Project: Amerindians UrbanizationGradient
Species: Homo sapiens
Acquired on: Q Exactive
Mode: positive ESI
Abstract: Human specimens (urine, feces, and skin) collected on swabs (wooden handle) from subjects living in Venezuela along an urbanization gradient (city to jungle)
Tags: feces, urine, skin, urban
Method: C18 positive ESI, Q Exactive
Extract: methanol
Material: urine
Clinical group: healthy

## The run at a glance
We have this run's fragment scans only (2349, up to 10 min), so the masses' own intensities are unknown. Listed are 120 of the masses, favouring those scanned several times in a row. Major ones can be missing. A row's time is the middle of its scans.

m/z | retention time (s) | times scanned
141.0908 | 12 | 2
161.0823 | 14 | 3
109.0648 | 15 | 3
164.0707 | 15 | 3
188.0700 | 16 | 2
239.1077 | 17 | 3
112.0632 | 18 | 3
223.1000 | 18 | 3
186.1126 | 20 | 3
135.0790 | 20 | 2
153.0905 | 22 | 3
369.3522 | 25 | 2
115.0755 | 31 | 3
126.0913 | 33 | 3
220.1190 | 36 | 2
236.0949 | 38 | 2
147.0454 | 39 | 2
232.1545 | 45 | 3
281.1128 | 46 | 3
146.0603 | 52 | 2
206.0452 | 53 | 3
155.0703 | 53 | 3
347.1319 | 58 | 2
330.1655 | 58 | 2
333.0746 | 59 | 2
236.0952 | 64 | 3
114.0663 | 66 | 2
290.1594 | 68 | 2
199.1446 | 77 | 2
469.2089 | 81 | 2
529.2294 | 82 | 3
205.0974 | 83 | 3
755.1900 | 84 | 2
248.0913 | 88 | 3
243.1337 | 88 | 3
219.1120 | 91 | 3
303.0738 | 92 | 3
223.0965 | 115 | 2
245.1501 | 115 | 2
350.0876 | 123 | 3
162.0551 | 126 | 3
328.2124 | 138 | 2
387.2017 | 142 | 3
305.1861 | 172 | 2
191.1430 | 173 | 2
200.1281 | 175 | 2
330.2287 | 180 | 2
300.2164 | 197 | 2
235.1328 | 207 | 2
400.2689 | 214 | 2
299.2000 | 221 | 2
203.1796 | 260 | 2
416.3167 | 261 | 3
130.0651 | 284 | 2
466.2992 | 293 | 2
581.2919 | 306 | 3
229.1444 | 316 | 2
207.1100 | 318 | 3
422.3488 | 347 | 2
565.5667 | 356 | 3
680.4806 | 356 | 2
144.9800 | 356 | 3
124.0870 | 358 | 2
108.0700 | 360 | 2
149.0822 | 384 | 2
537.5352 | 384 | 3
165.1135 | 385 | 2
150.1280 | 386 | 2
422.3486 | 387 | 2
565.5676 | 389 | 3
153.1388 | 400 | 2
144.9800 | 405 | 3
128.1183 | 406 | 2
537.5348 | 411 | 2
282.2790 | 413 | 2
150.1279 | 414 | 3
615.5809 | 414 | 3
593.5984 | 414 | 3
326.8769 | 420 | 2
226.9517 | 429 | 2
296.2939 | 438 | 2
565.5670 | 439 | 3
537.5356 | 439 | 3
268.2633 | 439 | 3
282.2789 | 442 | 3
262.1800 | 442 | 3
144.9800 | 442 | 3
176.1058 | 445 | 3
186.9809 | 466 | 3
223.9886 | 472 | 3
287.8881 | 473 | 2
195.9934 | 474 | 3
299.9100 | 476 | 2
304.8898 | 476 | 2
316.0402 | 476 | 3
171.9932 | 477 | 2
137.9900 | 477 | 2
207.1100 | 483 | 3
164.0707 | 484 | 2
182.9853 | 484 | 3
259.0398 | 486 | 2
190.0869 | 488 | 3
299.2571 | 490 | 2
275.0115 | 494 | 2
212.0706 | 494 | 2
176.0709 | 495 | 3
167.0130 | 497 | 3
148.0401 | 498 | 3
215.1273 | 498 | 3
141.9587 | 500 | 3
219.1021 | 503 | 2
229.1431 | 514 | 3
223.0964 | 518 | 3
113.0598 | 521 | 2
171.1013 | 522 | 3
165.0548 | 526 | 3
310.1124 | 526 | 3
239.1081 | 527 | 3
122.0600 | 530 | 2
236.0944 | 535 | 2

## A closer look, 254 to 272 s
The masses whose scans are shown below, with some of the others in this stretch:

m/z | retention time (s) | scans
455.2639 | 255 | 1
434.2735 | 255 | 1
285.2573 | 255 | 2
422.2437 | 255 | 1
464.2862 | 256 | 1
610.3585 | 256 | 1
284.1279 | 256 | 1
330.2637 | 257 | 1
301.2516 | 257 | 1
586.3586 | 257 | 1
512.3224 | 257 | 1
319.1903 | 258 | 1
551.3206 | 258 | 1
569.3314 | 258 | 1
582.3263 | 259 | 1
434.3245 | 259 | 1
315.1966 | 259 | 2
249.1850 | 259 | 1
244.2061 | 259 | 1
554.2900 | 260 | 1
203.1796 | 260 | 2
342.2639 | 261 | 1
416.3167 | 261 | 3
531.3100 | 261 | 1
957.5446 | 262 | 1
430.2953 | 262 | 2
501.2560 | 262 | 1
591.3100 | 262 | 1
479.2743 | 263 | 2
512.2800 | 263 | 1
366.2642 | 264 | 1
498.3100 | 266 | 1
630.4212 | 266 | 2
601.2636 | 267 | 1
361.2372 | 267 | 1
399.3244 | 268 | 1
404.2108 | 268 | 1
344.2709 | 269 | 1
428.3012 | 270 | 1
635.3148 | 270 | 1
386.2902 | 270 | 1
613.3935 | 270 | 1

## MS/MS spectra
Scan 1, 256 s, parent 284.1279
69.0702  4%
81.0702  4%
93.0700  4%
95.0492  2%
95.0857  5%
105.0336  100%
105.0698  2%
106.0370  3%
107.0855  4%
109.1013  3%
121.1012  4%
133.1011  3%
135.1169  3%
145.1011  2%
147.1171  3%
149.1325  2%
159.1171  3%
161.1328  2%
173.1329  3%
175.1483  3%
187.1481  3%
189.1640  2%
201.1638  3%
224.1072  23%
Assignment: Fragment formulas: 224.1072 C15H14NO+, 105.0336 C7H5O+, 95.0857 C7H11+, 93.0700 C7H9+. Best structure, with high confidence: methyl 2-benzamido-3-phenylpropanoate, COC(=O)C(Cc1ccccc1)NC(=O)c1ccccc1 (C17H17NO3, [M+H]+).
Possible structures for C17H17NO3 [M+H]+ (probability): methyl 2-benzamido-3-phenylpropanoate, COC(=O)C(Cc1ccccc1)NC(=O)c1ccccc1 94% | other 6%

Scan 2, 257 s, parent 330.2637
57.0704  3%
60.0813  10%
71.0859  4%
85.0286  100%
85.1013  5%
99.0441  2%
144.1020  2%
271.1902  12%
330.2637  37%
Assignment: Assigned product ions: 271.1902 C15H27O4+, 85.1013 C6H13+, 85.0286 C4H5O2+, 60.0813 C3H10N+. Lipid: CAR 11:0 (C18H35NO4, [M+H]+).

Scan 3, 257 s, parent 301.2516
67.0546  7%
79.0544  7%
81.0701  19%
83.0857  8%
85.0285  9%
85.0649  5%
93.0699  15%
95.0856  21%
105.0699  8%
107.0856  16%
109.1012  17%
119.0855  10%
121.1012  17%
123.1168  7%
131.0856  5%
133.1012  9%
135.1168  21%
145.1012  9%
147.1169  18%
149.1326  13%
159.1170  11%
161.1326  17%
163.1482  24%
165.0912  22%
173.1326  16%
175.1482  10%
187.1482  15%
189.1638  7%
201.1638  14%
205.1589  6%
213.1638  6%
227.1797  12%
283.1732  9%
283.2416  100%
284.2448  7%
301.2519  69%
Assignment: Tentative composition C21H33O+.

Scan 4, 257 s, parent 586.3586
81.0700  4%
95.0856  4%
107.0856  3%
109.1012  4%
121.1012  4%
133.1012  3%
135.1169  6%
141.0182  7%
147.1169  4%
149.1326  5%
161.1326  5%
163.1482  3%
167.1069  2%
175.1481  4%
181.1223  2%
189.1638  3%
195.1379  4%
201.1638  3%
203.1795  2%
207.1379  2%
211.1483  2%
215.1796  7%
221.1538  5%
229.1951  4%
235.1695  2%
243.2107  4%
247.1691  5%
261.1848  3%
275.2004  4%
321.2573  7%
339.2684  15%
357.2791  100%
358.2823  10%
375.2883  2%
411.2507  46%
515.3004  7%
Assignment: Peaks explained: 357.2791 C24H37O2+, 321.2573 C24H33+, 215.1796 C16H23+, 141.0182 C6H5O4+. Likely formula C30H48O10 ([M+NH4]+, ion C30H52NO10+). Likely class: Steroids and steroid derivatives.
Possible structures for C30H48O10 [M+NH4]+ (probability): CC(CCC(=O)O)C1CCC2C3C(O)CC4CC(OC5OC(C(=O)O)C(O)C(O)C5O)CCC4(C)C3CCC12C 14% | chenodeoxycholoyl-24-O-(beta-glucuronate), CC(CCC(=O)OC1OC(C(=O)O)C(O)C(O)C1O)C1CCC2C3C(O)CC4CC(O)CCC4(C)C3CCC12C 11% | hyodeoxycholate 6-O-(beta-glucuronate), CC(CCC(=O)O)C1CCC2C3CC(OC4OC(C(=O)O)C(O)C(O)C4O)C4CC(O)CCC4(C)C3CCC12C 6% | deoxycholic acid 3-glucuronide, CC(CCC(=O)O)C1CCC2C3CCC4CC(OC5OC(C(=O)O)C(O)C(O)C5O)CCC4(C)C3CC(O)C12C 5% | other 64%

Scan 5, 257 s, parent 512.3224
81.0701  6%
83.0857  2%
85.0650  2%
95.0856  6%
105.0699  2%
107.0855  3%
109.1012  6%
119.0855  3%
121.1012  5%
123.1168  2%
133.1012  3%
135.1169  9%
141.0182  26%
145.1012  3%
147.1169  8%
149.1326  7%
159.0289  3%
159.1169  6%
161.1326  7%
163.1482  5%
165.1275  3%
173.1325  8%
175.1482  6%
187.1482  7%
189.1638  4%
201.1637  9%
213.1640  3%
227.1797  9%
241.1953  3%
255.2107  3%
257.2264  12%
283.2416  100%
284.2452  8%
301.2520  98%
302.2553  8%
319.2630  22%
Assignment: Likely formula C27H42O8 ([M+NH4]+, ion C27H46NO8+). Likely class: Steroids and steroid derivatives.
Possible structures for C27H42O8 [M+NH4]+ (probability): CC(=O)C1CCC2C3CCC4CC(OC5OC(C(=O)O)C(O)C(O)C5O)CCC4(C)C3CCC12C (in silico) 19% | other 81%

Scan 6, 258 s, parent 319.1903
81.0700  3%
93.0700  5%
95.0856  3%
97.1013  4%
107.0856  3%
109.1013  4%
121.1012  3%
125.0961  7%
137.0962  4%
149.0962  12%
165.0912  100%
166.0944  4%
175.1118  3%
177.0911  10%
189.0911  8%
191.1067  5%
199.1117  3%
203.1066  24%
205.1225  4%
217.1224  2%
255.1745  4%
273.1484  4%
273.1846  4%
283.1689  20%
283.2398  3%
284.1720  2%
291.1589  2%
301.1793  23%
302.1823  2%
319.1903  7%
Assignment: Ion formula C19H27O4+; adduct and structure open.

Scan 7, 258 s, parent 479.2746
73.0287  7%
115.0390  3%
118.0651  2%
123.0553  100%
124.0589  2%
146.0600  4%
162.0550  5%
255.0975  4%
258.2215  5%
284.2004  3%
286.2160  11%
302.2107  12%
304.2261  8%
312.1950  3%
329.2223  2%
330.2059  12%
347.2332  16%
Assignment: Ion formula C25H39N2O7+; adduct and structure open.

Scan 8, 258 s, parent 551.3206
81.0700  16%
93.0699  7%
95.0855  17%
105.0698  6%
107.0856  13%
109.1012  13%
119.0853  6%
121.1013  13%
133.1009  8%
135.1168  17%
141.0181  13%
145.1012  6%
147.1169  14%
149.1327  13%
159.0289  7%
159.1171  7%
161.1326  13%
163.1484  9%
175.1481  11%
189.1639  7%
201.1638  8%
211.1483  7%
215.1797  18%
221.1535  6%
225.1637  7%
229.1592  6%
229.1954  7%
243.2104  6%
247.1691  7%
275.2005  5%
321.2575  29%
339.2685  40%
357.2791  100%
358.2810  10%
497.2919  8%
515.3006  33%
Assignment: Appears at about the same time as scan 4, and together they fit one molecule, C30H48O10, as [M+NH4]+ there and [M+H-H2O]+ here. The ion is then C30H47O9+.

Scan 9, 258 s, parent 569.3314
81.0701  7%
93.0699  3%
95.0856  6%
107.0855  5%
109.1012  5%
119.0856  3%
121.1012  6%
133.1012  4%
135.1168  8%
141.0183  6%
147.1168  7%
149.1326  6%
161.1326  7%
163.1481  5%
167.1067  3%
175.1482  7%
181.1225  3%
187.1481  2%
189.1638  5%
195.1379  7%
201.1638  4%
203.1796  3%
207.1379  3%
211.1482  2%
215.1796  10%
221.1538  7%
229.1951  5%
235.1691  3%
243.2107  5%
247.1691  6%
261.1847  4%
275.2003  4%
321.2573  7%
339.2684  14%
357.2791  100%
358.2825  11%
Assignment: Comes out with scan 4, and the two masses fit one molecule, C30H48O10, as [M+NH4]+ there and [M+H]+ here. [M+H]+ of C30H48O10; probably CC(CCC(=O)O)C1CCC2C3C(O)CC4CC(OC5OC(C(=O)O)C(O)C(O)C5O)CCC4(C)C3CCC12C or a near isomer. Likely class: Steroids and steroid derivatives.

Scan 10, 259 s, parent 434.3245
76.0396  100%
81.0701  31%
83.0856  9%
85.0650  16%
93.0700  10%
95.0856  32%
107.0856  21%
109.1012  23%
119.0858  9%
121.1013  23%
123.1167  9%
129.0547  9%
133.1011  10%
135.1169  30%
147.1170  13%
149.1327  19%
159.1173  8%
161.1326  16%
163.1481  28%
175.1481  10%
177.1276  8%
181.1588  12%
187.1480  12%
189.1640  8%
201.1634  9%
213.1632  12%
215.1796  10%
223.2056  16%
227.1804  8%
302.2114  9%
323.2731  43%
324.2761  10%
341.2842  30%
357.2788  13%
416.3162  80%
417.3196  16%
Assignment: Assigned ions: 416.3162 C26H42NO3+, 76.0396 C2H6NO2+. Level 3: C26H43NO4 | [M+H]+ | Glycolithocholic acid or isomer | CC(CCC(=O)NCC(=O)O)C1CCC2C3CCC4CC(O)CCC4(C)C3CCC12C. Belongs to Lipids and lipid-like molecules / Steroids and steroid derivatives.

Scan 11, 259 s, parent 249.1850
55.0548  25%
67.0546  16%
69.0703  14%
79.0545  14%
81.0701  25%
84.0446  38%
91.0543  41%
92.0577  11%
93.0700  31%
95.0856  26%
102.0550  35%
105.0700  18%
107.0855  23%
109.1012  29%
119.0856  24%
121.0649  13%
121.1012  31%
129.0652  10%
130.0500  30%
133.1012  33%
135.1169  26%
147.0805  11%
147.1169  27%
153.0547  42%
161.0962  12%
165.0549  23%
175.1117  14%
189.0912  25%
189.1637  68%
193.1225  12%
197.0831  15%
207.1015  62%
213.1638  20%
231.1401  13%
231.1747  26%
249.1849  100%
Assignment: Ion formula C16H25O2+; adduct and structure open.

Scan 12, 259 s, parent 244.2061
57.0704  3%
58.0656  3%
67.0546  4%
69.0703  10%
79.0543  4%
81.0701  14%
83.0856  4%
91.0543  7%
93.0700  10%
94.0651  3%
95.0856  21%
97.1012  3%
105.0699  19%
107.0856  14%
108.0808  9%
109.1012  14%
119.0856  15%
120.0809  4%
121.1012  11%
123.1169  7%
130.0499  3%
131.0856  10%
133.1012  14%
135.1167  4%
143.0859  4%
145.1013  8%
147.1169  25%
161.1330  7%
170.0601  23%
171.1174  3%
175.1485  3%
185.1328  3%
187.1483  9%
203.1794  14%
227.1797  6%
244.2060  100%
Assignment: Ion formula C17H26N+; adduct and structure open.

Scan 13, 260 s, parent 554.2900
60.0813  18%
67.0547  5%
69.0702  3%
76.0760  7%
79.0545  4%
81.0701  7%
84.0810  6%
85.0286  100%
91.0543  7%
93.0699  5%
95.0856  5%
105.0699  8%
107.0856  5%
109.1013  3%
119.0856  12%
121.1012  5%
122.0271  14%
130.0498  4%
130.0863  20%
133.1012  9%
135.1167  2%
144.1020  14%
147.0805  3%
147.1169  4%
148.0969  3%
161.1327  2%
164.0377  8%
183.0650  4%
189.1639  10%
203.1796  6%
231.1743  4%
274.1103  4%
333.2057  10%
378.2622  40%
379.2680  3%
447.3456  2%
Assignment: Small ions: 144.1020 C7H14NO2+, 130.0863 C6H12NO2+, 119.0856 C9H11+, 85.0286 C4H5O2+, 60.0813 C3H10N+. Candidate ion formulas, none certain: C27H44N3O7S+, score 0.26. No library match.

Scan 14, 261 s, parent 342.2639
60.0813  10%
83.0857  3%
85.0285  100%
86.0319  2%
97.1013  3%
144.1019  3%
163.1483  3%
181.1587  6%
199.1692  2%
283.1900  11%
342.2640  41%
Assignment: CAR 12:1, C19H35NO4, [M+H]+; acylcarnitine by its class-specific fragments.

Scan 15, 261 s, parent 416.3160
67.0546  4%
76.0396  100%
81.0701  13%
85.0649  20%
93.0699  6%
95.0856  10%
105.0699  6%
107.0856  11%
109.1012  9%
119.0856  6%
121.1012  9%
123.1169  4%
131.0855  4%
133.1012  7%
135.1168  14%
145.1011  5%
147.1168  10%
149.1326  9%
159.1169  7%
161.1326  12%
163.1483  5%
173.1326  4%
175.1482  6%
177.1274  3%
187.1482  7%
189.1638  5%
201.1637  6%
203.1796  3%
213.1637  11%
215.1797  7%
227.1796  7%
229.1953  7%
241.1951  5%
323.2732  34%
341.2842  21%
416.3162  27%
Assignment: Ion formula C26H42NO3+; adduct and structure open. Likely class: Steroids and steroid derivatives.

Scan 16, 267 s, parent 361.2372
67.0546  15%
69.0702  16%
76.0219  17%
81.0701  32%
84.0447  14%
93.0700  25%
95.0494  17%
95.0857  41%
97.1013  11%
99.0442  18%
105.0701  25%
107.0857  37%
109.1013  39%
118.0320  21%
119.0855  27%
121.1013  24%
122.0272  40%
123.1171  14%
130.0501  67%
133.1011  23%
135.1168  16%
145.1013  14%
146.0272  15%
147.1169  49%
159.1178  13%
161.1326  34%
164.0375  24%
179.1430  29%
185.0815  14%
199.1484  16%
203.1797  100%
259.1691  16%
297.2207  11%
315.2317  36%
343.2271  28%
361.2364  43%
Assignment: Assigned ions: 203.1797 C15H23+, 147.1169 C11H15+, 95.0857 C7H11+. Ion formula C22H33O4+; adduct and structure open.

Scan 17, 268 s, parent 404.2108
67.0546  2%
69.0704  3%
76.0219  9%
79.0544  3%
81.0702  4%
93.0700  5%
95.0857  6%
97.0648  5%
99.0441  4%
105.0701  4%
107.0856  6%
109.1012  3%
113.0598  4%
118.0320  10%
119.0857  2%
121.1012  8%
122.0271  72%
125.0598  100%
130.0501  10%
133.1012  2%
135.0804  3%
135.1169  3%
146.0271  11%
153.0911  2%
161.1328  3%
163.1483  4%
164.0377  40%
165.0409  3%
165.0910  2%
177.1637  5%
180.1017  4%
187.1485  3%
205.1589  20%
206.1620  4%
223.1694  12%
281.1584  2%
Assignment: Likely formula C19H33NO6S ([M+H]+, ion C19H34NO6S+). Likely class: Carboxylic acids and derivatives.

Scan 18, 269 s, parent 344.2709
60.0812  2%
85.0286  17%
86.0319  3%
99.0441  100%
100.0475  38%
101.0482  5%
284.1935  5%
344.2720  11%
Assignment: Small ions: 99.0441 C5H7O2+, 85.0286 C4H5O2+. No formula scored well. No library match.

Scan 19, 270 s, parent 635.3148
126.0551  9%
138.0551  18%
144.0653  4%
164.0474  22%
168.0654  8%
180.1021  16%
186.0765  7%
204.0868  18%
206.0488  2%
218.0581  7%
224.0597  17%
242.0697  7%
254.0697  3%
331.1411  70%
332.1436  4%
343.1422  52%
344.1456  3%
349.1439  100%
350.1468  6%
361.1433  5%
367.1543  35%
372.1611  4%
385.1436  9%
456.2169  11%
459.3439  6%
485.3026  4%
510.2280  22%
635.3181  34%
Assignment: Small ions: 138.0551 C7H8NO2+, 126.0551 C6H8NO2+. No formula scored well. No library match.

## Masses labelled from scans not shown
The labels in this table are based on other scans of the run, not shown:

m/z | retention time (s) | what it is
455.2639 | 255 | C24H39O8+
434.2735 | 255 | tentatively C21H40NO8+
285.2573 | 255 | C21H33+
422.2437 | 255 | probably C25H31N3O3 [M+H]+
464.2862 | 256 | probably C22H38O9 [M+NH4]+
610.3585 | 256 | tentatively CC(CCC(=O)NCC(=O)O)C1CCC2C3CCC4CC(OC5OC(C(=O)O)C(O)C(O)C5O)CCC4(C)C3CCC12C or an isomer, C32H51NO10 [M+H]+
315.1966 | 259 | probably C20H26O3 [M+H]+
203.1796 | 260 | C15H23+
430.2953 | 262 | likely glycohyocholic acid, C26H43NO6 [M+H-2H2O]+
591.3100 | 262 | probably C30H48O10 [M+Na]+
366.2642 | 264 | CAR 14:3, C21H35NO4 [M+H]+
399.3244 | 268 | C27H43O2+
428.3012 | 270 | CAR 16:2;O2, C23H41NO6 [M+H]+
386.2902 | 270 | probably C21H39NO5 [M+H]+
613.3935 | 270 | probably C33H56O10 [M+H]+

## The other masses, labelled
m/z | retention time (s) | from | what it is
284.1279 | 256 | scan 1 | methyl 2-benzamido-3-phenylpropanoate, C17H17NO3 [M+H]+
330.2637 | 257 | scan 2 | CAR 11:0, C18H35NO4 [M+H]+
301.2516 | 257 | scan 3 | tentatively C21H33O+
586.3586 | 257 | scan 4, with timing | probably [M+NH4]+ of the molecule that gives 569.3314 (C30H48O10)
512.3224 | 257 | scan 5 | probably C27H42O8 [M+NH4]+
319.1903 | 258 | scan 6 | C19H27O4+
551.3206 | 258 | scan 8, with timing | probably [M+H-H2O]+ of the molecule that gives 569.3314 (C30H48O10)
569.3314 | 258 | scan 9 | likely CC(CCC(=O)O)C1CCC2C3C(O)CC4CC(OC5OC(C(=O)O)C(O)C(O)C5O)CCC4(C)C3CCC12C or an isomer, C30H48O10 [M+H]+
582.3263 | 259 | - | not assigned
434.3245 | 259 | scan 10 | tentatively Glycolithocholic acid or an isomer, C26H43NO4 [M+H]+
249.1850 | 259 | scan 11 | C16H25O2+
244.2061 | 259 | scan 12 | C17H26N+
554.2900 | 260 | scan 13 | not assigned
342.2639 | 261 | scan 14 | CAR 12:1, C19H35NO4 [M+H]+
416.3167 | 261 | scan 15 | C26H42NO3+
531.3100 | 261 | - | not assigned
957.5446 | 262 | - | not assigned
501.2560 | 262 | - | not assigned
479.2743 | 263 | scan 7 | C25H39N2O7+
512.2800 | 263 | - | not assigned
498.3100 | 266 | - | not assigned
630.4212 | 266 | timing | probably [M+NH4]+ of the molecule that gives 613.3935 (C33H56O10)
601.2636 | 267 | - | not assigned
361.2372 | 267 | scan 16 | C22H33O4+
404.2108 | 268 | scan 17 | probably C19H33NO6S [M+H]+
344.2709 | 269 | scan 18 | not assigned
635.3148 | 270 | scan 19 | not assigned

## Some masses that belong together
- At 258 s, 3 masses probably come from one molecule, likely CC(CCC(=O)O)C1CCC2C3C(O)CC4CC(OC5OC(C(=O)O)C(O)C(O)C5O)CCC4(C)C3CCC12C or an isomer (C30H48O10): 569.3314 [M+H]+, 586.3586 [M+NH4]+ and 551.3206 [M+H-H2O]+.
- At 270 s, 2 masses probably come from one molecule, C33H56O10: 613.3935 [M+H]+ and 630.4212 [M+NH4]+.